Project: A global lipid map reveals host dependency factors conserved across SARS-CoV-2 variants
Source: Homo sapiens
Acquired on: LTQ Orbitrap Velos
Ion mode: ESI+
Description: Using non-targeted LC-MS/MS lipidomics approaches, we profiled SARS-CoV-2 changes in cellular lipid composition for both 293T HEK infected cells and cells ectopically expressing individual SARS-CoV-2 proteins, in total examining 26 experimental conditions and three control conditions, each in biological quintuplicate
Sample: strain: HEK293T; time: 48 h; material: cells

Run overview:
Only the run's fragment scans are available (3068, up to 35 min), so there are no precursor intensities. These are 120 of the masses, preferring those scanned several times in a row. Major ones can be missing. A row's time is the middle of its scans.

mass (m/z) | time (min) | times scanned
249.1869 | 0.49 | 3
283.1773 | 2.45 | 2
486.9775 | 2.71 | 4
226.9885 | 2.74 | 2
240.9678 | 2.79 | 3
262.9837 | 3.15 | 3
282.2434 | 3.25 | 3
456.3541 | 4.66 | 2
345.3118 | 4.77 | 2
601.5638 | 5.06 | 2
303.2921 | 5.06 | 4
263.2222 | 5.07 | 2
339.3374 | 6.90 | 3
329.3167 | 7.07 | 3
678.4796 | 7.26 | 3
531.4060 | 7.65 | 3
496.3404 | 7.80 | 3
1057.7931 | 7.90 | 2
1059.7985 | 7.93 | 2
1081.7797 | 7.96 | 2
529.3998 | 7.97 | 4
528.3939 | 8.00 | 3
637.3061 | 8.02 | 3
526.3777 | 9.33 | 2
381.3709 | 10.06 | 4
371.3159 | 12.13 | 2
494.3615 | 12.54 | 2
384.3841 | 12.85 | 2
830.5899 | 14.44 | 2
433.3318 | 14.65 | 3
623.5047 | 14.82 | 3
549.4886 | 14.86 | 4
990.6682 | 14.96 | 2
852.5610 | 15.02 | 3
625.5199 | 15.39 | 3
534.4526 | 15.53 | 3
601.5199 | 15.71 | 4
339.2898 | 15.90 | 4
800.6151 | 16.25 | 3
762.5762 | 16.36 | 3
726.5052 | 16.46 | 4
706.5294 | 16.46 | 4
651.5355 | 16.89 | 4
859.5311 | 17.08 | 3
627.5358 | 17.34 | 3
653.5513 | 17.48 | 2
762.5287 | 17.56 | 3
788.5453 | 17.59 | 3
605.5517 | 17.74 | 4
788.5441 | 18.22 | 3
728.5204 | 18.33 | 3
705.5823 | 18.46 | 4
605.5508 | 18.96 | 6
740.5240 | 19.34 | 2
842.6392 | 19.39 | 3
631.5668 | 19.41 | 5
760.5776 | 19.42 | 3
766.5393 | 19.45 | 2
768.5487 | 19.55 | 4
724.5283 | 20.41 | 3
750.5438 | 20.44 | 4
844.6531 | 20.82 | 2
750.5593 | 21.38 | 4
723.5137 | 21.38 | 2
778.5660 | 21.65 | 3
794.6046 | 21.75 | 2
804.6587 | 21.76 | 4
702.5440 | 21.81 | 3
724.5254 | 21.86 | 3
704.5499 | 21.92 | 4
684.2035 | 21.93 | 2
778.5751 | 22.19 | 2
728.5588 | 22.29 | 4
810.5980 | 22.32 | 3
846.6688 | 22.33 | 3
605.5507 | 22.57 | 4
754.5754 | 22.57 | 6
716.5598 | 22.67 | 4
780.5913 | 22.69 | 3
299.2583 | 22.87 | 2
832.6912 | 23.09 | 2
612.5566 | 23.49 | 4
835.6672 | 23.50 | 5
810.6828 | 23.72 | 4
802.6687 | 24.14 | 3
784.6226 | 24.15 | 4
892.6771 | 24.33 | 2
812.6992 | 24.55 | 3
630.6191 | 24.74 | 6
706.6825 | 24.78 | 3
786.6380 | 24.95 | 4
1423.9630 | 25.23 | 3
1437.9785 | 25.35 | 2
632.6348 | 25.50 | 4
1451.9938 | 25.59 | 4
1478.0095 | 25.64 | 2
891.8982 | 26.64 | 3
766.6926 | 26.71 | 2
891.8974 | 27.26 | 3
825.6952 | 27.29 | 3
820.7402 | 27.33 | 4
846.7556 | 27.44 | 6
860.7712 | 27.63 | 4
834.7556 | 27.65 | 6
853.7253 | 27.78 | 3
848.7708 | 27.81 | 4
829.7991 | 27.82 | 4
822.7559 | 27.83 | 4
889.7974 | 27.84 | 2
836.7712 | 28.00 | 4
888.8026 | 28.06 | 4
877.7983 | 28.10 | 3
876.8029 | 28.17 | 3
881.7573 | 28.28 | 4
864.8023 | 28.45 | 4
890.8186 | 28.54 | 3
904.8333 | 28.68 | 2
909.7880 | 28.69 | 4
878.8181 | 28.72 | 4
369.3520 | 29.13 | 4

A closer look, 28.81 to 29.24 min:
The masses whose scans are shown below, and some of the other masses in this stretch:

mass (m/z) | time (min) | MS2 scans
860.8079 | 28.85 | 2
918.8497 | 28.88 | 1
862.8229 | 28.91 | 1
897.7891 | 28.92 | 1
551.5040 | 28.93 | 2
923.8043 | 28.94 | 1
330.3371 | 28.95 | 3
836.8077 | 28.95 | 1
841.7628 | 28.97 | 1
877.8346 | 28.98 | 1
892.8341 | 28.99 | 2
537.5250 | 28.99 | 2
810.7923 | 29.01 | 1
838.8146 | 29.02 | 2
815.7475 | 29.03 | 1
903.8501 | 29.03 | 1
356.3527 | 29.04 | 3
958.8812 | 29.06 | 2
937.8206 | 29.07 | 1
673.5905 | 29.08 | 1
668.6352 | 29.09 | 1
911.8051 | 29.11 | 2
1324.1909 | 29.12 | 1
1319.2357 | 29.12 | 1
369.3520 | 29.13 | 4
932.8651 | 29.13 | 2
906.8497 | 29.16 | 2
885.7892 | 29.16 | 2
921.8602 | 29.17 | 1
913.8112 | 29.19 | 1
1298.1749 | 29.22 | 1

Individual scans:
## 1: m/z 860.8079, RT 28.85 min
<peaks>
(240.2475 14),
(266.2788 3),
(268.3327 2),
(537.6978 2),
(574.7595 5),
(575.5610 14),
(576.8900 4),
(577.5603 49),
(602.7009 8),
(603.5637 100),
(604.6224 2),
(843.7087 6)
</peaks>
Tentative composition C55H106NO5+. This scan alone may not settle the call.

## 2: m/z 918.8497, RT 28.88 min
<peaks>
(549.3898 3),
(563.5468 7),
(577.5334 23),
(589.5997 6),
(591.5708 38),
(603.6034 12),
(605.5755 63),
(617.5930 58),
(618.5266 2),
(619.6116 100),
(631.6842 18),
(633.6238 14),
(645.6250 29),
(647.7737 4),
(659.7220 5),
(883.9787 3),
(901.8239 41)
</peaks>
Mass differences fit NH3 to 901.8239. Composition C58H112NO6+; not identified further. This scan alone may not settle the call.

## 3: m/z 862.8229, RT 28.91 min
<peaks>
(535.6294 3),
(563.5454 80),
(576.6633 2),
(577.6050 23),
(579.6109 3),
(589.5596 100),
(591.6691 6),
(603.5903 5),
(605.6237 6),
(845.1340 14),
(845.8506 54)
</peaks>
Tentative composition C55H108NO5+. This scan alone may not settle the call.

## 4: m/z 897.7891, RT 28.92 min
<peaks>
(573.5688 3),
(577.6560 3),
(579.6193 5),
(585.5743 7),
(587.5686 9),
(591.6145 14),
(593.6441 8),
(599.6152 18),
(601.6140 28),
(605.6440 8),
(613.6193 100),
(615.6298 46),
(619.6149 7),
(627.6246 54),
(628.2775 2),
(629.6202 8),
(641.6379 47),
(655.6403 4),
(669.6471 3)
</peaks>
Tentative composition C56H106NaO6+. This ion alone may not settle the call.

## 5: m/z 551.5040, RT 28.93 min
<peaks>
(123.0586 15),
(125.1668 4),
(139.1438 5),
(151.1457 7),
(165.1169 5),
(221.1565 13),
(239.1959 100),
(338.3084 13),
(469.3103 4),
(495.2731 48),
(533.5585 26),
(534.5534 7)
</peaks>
Composition C35H67O4+; not identified further. This scan alone may not settle the call.

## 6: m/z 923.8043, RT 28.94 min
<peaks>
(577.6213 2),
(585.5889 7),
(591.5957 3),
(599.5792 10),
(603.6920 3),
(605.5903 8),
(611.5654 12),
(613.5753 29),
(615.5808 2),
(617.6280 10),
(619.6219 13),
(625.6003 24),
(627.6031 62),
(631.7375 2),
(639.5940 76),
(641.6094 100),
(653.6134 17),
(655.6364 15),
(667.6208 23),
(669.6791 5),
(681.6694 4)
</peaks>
Tentative composition C58H108NaO6+.

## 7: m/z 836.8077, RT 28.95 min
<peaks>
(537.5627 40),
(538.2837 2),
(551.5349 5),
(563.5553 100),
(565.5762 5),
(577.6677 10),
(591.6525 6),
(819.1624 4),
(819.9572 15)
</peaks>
Tentative composition C53H106NO5+.

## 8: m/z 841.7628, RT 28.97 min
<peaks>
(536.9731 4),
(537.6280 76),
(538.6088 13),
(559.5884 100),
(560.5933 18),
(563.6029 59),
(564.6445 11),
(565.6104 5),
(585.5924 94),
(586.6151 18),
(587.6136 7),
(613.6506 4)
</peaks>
Composition C53H102NaO5+; not identified further. This ion alone may not settle the call.

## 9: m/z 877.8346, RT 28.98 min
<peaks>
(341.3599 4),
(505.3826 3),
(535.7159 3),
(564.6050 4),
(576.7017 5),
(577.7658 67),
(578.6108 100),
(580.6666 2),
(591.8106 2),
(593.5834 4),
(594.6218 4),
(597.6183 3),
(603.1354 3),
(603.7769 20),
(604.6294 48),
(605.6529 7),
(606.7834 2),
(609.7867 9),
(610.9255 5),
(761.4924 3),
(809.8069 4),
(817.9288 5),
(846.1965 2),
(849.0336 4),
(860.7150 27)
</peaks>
Tentative composition C55H109N2O5+. This scan alone may not settle the call.

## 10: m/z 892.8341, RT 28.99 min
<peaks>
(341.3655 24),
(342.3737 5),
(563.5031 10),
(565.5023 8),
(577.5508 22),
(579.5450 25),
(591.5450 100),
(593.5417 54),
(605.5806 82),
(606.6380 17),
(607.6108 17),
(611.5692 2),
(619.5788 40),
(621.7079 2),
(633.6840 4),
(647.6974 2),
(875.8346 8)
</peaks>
Composition C56H110NO6+; not identified further.

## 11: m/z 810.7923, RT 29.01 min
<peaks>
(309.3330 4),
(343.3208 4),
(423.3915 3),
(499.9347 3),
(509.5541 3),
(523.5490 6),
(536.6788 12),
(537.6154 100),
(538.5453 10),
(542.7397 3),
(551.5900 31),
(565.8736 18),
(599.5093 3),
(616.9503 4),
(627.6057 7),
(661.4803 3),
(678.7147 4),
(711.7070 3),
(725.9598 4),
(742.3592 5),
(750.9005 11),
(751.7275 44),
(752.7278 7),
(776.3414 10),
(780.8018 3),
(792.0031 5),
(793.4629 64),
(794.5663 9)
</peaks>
Tentative composition C51H104NO5+. This scan alone may not settle the call.

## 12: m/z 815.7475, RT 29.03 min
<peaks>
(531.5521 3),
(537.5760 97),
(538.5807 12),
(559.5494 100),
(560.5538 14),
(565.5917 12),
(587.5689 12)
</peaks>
Tentative composition C51H100NaO5+. This ion alone may not settle the call.

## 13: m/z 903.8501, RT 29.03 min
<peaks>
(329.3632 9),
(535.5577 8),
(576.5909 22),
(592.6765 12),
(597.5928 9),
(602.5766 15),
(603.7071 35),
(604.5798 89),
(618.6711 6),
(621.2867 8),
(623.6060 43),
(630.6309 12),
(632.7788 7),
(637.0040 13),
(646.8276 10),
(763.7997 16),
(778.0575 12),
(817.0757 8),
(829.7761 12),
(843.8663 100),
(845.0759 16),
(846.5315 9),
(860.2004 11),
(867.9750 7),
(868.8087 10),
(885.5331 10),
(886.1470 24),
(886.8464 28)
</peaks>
Tentative composition C57H111N2O5+. This ion alone may not settle the call.

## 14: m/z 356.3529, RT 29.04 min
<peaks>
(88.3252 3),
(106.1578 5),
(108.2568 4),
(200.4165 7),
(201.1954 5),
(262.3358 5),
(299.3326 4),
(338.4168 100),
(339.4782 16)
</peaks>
Composition C22H46NO2+; not identified further. Much of the strong signal is not assigned to this ion.

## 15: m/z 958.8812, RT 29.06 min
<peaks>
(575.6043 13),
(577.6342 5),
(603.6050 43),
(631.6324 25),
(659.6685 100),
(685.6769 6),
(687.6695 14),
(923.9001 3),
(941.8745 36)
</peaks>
Composition C61H116NO6+; not identified further. This scan alone may not settle the call.

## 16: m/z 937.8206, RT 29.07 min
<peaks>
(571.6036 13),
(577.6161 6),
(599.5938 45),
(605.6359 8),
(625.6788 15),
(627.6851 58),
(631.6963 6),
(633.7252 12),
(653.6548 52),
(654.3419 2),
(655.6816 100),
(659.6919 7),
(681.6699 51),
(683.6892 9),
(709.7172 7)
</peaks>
Composition C59H110NaO6+; not identified further. This scan alone may not settle the call.

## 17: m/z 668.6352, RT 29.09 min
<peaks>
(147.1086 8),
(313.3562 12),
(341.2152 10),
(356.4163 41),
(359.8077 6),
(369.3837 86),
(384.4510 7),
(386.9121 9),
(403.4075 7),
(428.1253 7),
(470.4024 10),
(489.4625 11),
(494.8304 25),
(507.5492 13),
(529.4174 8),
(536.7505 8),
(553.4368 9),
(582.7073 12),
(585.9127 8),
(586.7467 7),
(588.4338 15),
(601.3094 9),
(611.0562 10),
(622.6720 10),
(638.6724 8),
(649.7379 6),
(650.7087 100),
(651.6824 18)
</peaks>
Tentative composition C45H82NO2+. This scan alone may not settle the call.

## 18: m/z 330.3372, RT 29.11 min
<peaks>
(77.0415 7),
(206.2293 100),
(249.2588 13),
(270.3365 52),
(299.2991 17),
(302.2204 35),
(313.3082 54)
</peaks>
Likely formula C20H40O2 ([M+NH4]+, ion C20H44NO2+). Much of the strong signal is not assigned to this ion.

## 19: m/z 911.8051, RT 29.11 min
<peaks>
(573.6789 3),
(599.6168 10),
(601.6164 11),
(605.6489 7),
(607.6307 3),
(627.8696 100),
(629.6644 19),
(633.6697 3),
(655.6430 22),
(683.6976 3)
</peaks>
Tentative composition C57H108NaO6+. This scan alone may not settle the call.

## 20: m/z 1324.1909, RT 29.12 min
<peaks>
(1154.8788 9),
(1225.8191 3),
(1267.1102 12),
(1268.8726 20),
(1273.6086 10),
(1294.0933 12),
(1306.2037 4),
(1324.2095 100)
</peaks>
Composition C90H156NaO4+; not identified further. This ion alone may not settle the call.

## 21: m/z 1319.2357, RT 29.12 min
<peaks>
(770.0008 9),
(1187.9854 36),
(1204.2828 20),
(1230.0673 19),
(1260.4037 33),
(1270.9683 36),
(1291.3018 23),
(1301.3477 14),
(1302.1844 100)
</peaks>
Composition C90H160NO4+; not identified further. This ion alone may not settle the call. Much of the strong signal is not assigned to this ion.

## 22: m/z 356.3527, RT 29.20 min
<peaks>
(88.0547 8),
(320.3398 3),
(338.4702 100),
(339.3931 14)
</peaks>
Composition C22H46NO2+; not identified further. Much of the strong signal is not assigned to this ion.

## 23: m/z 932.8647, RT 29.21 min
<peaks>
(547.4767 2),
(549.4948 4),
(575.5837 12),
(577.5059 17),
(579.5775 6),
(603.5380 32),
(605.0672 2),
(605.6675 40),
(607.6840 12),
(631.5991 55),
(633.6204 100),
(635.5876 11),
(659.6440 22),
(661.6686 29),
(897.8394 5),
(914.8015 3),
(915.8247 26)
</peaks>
Tentative composition C59H114NO6+.

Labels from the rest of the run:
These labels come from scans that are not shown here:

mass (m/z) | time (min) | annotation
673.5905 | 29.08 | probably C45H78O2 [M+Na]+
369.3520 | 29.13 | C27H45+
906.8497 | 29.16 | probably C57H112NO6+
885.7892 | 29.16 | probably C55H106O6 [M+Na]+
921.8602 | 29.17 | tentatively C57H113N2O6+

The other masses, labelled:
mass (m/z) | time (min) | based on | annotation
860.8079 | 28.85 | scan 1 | tentatively C55H106NO5+
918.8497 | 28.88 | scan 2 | probably C58H112NO6+
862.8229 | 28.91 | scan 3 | tentatively C55H108NO5+
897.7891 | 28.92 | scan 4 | tentatively C56H106NaO6+
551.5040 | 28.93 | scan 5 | probably C35H67O4+
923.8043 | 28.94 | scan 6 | tentatively C58H108NaO6+
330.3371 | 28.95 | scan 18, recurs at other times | probably C20H40O2 [M+NH4]+ (the spectrum may be mixed) (perhaps background, or a peak's tail)
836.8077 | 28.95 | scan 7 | tentatively C53H106NO5+
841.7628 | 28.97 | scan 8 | probably C53H102NaO5+
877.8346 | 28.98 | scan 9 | tentatively C55H109N2O5+
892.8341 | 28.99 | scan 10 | probably C56H110NO6+
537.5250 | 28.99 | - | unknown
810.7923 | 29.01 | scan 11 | tentatively C51H104NO5+
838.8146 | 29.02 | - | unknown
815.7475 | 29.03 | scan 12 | tentatively C51H100NaO5+
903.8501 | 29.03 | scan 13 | tentatively C57H111N2O5+
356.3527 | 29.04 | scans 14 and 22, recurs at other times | probably C22H46NO2+ (the spectrum may be mixed) (perhaps background, or a peak's tail)
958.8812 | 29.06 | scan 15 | probably C61H116NO6+
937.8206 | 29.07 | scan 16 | probably C59H110NaO6+
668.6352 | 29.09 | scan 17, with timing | probably [M+NH4]+ of the molecule that gives 673.5905 (C45H78O2)
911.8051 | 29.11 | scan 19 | tentatively C57H108NaO6+
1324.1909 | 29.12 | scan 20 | probably C90H156NaO4+
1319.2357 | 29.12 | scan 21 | probably C90H160NO4+ (the spectrum may be mixed)
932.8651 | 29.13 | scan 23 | tentatively C59H114NO6+
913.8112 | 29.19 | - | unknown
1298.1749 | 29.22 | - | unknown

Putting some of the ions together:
- At 29.08 min, 2 masses probably come from one molecule, C45H78O2: 673.5905 [M+Na]+ and 668.6352 [M+NH4]+.